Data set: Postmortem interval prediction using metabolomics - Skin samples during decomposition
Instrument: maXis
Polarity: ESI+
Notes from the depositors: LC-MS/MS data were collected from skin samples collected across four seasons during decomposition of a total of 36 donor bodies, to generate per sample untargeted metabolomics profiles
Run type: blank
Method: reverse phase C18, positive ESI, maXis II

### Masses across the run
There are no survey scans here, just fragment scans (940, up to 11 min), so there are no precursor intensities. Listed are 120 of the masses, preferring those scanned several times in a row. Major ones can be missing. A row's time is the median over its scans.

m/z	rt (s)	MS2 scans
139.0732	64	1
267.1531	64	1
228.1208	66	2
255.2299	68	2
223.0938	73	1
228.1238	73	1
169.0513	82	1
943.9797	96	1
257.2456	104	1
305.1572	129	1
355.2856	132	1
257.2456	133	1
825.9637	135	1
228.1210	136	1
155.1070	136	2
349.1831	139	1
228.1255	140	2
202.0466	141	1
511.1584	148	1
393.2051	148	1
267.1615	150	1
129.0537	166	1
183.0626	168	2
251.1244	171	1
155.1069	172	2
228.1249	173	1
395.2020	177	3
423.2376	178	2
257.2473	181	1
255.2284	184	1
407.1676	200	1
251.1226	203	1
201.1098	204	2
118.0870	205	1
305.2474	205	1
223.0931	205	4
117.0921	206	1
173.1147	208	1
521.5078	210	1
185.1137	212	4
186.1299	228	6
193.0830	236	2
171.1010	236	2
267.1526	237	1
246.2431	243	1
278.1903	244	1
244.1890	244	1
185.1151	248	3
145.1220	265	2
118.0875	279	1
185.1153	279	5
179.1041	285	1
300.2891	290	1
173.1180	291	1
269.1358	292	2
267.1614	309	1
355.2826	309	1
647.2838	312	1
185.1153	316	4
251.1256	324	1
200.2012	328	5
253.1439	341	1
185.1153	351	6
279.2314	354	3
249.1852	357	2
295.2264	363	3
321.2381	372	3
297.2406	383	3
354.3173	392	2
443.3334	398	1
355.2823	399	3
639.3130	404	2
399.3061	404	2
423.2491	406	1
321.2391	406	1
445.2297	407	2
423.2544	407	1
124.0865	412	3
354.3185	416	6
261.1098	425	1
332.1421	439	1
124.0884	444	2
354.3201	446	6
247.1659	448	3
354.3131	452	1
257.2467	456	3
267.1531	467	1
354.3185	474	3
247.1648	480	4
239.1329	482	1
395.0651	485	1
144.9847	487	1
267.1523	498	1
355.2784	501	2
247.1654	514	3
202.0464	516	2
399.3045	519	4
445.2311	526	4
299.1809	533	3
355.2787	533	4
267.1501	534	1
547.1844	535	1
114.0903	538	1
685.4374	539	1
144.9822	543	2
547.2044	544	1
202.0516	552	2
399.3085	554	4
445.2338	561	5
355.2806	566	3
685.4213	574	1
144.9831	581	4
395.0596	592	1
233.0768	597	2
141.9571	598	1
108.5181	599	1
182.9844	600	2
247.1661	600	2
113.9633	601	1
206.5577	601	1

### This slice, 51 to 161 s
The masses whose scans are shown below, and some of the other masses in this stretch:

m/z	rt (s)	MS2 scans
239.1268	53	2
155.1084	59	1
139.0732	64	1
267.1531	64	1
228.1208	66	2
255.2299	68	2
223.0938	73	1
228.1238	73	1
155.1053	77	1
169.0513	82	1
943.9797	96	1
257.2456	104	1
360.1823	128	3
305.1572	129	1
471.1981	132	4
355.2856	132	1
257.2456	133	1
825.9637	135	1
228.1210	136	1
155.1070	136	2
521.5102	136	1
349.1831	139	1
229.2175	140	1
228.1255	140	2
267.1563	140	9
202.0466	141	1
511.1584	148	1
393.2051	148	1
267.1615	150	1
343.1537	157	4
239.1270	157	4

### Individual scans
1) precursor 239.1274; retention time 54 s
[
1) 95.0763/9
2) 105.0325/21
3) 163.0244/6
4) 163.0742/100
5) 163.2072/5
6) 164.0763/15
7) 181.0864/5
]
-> Ion C13H19O4+, likely [M+H]+ of C13H18O4; structure open. (p = 0.98)

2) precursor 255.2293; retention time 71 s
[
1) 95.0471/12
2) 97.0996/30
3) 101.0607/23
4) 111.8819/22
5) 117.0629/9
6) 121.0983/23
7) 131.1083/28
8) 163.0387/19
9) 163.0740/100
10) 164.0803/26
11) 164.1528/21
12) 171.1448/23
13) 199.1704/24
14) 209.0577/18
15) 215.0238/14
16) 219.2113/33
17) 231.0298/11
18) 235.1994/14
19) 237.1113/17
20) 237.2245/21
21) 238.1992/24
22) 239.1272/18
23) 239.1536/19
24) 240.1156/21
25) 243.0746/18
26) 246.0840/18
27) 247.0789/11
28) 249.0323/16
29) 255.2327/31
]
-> Ion formula probably C16H31O2+. This spectrum alone may not be enough to confirm it. Some main peaks are unassigned, so the spectrum may be mixed.

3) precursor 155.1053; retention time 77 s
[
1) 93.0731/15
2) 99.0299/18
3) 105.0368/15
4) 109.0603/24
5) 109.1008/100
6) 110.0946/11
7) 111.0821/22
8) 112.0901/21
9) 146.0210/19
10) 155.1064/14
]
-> Precursor loses CH2O2 to 109.1008. Ion formula probably C9H15O2+. (p = 0.77)

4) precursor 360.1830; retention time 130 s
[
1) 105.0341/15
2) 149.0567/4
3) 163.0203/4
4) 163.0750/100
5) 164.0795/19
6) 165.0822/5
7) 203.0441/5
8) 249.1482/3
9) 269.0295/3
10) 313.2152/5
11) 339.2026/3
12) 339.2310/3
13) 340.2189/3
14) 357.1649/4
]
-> [M+NH4]+ of C20H22O5; best candidate, uncertain: Di(propylene glycol) dibenzoate, CC(COCC(C)OC(=O)c1ccccc1)OC(=O)c1ccccc1. This scan alone may not settle the call. (p = 0.55).
Possible structures for C20H22O5 [M+NH4]+ (probability): 55% Di(propylene glycol) dibenzoate, CC(COCC(C)OC(=O)c1ccccc1)OC(=O)c1ccccc1; 9% 3-(3-benzoyloxypropoxy)propyl benzoate, O=C(OCCCOCCCOC(=O)c1ccccc1)c1ccccc1; 9% 2-(2-benzoyloxypropoxy)propyl benzoate, CC(COC(=O)c1ccccc1)OCC(C)OC(=O)c1ccccc1; 27% something else

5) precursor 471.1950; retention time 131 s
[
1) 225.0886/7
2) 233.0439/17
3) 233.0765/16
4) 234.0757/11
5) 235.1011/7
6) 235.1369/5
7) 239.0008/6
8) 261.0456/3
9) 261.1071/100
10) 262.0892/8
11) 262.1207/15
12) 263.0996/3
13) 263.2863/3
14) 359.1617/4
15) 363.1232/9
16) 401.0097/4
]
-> Ion C24H32NaO8+, likely [M+Na]+ of C24H32O8; structure open. This scan alone may not settle the call. (p = 0.77)

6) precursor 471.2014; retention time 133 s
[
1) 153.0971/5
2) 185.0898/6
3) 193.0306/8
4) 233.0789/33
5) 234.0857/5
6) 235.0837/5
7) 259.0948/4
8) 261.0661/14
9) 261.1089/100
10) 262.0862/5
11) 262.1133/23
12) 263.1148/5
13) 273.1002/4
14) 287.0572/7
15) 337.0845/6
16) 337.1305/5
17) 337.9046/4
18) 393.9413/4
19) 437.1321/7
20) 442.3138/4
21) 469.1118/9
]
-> Ion C24H32NaO8+, likely [M+Na]+ of C24H32O8; structure open. (p = 0.78)

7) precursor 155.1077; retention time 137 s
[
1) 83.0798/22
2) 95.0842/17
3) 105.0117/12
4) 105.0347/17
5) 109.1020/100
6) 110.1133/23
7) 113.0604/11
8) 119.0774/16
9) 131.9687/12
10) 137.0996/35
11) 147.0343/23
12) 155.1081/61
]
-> Precursor loses C3H6 to 113.0604, CH2O2 to 109.1020. Ion formula probably C9H15O2+.

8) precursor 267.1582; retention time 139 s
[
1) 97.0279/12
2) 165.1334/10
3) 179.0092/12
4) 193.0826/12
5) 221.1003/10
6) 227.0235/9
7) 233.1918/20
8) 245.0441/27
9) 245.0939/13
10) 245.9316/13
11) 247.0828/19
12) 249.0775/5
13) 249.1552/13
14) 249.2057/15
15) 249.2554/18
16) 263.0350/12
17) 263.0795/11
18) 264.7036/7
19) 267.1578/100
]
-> Ion formula probably C15H23O4+. This scan alone may not settle the call.

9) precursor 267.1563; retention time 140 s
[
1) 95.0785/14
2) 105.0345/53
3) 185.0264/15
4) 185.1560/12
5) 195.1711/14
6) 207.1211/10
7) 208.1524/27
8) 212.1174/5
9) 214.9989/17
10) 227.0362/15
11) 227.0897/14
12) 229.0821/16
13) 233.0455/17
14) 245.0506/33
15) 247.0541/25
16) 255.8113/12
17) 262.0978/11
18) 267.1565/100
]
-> Ion formula probably C15H23O4+. This scan alone may not settle the call. Some main peaks are unassigned, so the spectrum may be mixed.

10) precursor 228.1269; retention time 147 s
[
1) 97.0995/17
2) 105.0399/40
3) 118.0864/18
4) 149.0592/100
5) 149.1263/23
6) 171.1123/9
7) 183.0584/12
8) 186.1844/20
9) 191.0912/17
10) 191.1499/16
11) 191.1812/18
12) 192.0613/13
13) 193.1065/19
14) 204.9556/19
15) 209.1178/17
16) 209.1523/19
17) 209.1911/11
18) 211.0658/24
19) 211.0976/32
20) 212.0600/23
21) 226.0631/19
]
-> Fragments with one fitting formula: 97.0995 C7H13+.

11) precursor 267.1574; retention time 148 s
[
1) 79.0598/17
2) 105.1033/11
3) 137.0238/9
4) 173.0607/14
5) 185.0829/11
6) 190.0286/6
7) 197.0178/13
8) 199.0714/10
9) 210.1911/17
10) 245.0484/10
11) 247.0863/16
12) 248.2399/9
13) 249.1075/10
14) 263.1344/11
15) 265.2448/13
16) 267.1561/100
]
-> Ion formula probably C15H23O4+. This scan alone may not settle the call.

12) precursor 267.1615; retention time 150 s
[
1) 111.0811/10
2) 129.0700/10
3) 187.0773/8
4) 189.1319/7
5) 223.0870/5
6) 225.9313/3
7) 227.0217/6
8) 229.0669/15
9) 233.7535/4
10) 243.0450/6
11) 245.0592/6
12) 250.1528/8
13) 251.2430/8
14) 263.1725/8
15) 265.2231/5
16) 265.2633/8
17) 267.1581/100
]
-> Ion formula probably C15H23O4+. This scan alone may not settle the call.

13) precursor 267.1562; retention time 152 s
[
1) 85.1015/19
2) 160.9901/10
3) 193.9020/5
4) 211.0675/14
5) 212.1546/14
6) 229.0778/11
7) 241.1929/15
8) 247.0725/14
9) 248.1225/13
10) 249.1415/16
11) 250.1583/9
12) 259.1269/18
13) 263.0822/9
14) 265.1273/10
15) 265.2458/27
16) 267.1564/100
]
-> Ion formula probably C15H23O4+. This scan alone may not settle the call.

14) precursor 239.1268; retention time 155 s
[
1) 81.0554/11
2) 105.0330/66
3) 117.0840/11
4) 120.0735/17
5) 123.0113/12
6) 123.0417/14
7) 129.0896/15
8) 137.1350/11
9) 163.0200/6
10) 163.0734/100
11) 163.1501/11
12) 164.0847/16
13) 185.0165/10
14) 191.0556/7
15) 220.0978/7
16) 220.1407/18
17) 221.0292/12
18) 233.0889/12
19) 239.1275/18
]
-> Ion formula probably C13H19O4+. Some main peaks are unassigned, so the spectrum may be mixed.

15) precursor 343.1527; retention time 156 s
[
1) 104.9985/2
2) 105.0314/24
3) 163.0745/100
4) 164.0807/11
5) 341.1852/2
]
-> Likely Di(propylene glycol) dibenzoate, CC(COCC(C)OC(=O)c1ccccc1)OC(=O)c1ccccc1 or a close isomer (C20H22O5, [M+H]+). This scan alone may not settle the call. (p = 0.70).
Possible structures for C20H22O5 [M+H]+ (probability): 47% Di(propylene glycol) dibenzoate, CC(COCC(C)OC(=O)c1ccccc1)OC(=O)c1ccccc1; 6% 3-(3-benzoyloxypropoxy)propyl benzoate, O=C(OCCCOCCCOC(=O)c1ccccc1)c1ccccc1; 6% 2-(2-benzoyloxypropoxy)propyl benzoate, CC(COC(=O)c1ccccc1)OCC(C)OC(=O)c1ccccc1; 41% something else

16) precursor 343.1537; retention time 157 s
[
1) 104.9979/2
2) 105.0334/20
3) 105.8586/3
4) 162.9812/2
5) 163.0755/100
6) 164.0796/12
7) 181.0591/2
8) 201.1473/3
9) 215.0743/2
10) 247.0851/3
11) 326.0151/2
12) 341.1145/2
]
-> [M+H]+ of C20H22O5; best candidate, uncertain: Di(propylene glycol) dibenzoate, CC(COCC(C)OC(=O)c1ccccc1)OC(=O)c1ccccc1. This scan alone may not settle the call. (p = 0.50).
Possible structures for C20H22O5 [M+H]+ (probability): 50% Di(propylene glycol) dibenzoate, CC(COCC(C)OC(=O)c1ccccc1)OC(=O)c1ccccc1; 5% 2-(2-benzoyloxypropoxy)propyl benzoate, CC(COC(=O)c1ccccc1)OCC(C)OC(=O)c1ccccc1; 45% something else

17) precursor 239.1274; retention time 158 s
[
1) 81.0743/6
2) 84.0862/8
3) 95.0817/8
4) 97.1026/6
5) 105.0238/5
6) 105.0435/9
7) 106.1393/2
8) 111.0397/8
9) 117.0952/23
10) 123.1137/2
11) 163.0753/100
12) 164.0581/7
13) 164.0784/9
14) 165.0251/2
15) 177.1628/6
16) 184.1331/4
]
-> Ion C13H19O4+, likely [M+H]+ of C13H18O4; structure open. (p = 0.93) Class: Benzene and substituted derivatives. This scan alone may not settle the call.

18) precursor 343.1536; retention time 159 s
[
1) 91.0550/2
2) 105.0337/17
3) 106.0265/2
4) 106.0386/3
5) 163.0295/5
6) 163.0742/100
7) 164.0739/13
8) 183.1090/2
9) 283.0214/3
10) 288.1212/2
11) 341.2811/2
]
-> [M+H]+ of C20H22O5; best candidate, uncertain: Di(propylene glycol) dibenzoate, CC(COCC(C)OC(=O)c1ccccc1)OC(=O)c1ccccc1. This scan alone may not settle the call. (p = 0.56).
Possible structures for C20H22O5 [M+H]+ (probability): 56% Di(propylene glycol) dibenzoate, CC(COCC(C)OC(=O)c1ccccc1)OC(=O)c1ccccc1; 7% 2-(2-benzoyloxypropoxy)propyl benzoate, CC(COC(=O)c1ccccc1)OCC(C)OC(=O)c1ccccc1; 4% 3-(3-benzoyloxypropoxy)propyl benzoate, O=C(OCCCOCCCOC(=O)c1ccccc1)c1ccccc1; 33% something else

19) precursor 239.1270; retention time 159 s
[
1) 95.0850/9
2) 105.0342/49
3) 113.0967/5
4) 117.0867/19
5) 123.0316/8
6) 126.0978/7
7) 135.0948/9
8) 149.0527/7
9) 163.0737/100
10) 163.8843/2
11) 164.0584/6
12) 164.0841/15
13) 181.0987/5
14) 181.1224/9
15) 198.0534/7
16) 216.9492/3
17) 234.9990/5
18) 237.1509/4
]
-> Ion C13H19O4+, likely [M+H]+ of C13H18O4; structure open. (p = 0.93). Class: Benzene and substituted derivatives. This scan alone may not settle the call.
Possible structures for C13H18O4 [M+H]+ (probability): 17% 1-(2-hydroxypropoxy)propan-2-yl benzoate, CC(O)COCC(C)OC(=O)c1ccccc1; 8% 1-(1-hydroxypropan-2-yloxy)propan-2-yl benzoate, CC(CO)OCC(C)OC(=O)c1ccccc1; 8% 2-(2-hydroxypropoxy)propyl benzoate, CC(O)COC(C)COC(=O)c1ccccc1; 5% 3-(3-hydroxypropoxy)propyl benzoate, O=C(OCCCOCCCO)c1ccccc1; 4% 2-(1-hydroxypropan-2-yloxy)propyl benzoate, CC(CO)OC(C)COC(=O)c1ccccc1; 58% something else

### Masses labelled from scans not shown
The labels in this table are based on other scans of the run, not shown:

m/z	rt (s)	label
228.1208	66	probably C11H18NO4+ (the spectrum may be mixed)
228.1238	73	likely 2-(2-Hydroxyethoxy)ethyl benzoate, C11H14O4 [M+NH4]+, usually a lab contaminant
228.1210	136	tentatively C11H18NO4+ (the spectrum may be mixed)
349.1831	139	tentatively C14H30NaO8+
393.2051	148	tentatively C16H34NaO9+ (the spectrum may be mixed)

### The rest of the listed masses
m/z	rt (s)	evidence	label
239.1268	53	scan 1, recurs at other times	probably C13H18O4 [M+H]+ (perhaps background, or a peak's tail)
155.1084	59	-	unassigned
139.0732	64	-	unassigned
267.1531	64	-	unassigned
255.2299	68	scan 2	tentatively C16H31O2+ (the spectrum may be mixed)
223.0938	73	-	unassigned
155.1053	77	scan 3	tentatively C9H15O2+
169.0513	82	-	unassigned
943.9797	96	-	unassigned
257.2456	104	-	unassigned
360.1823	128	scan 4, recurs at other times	tentatively Di(propylene glycol) dibenzoate, C20H22O5 [M+NH4]+, usually a lab contaminant (perhaps background, or a peak's tail)
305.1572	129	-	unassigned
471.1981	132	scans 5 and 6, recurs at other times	probably C24H32O8 [M+Na]+ (perhaps background, or a peak's tail)
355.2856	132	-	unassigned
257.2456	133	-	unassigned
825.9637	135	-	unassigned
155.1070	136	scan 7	tentatively C9H15O2+
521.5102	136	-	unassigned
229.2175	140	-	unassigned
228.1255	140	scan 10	unassigned
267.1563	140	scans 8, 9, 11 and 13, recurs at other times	tentatively C15H23O4+ (perhaps background, or a peak's tail)
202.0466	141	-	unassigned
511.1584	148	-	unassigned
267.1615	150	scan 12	tentatively C15H23O4+
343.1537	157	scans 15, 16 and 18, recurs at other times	likely Di(propylene glycol) dibenzoate or an isomer, C20H22O5 [M+H]+, usually a lab contaminant (perhaps background, or a peak's tail)
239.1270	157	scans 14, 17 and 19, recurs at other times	probably C13H18O4 [M+H]+ (perhaps background, or a peak's tail)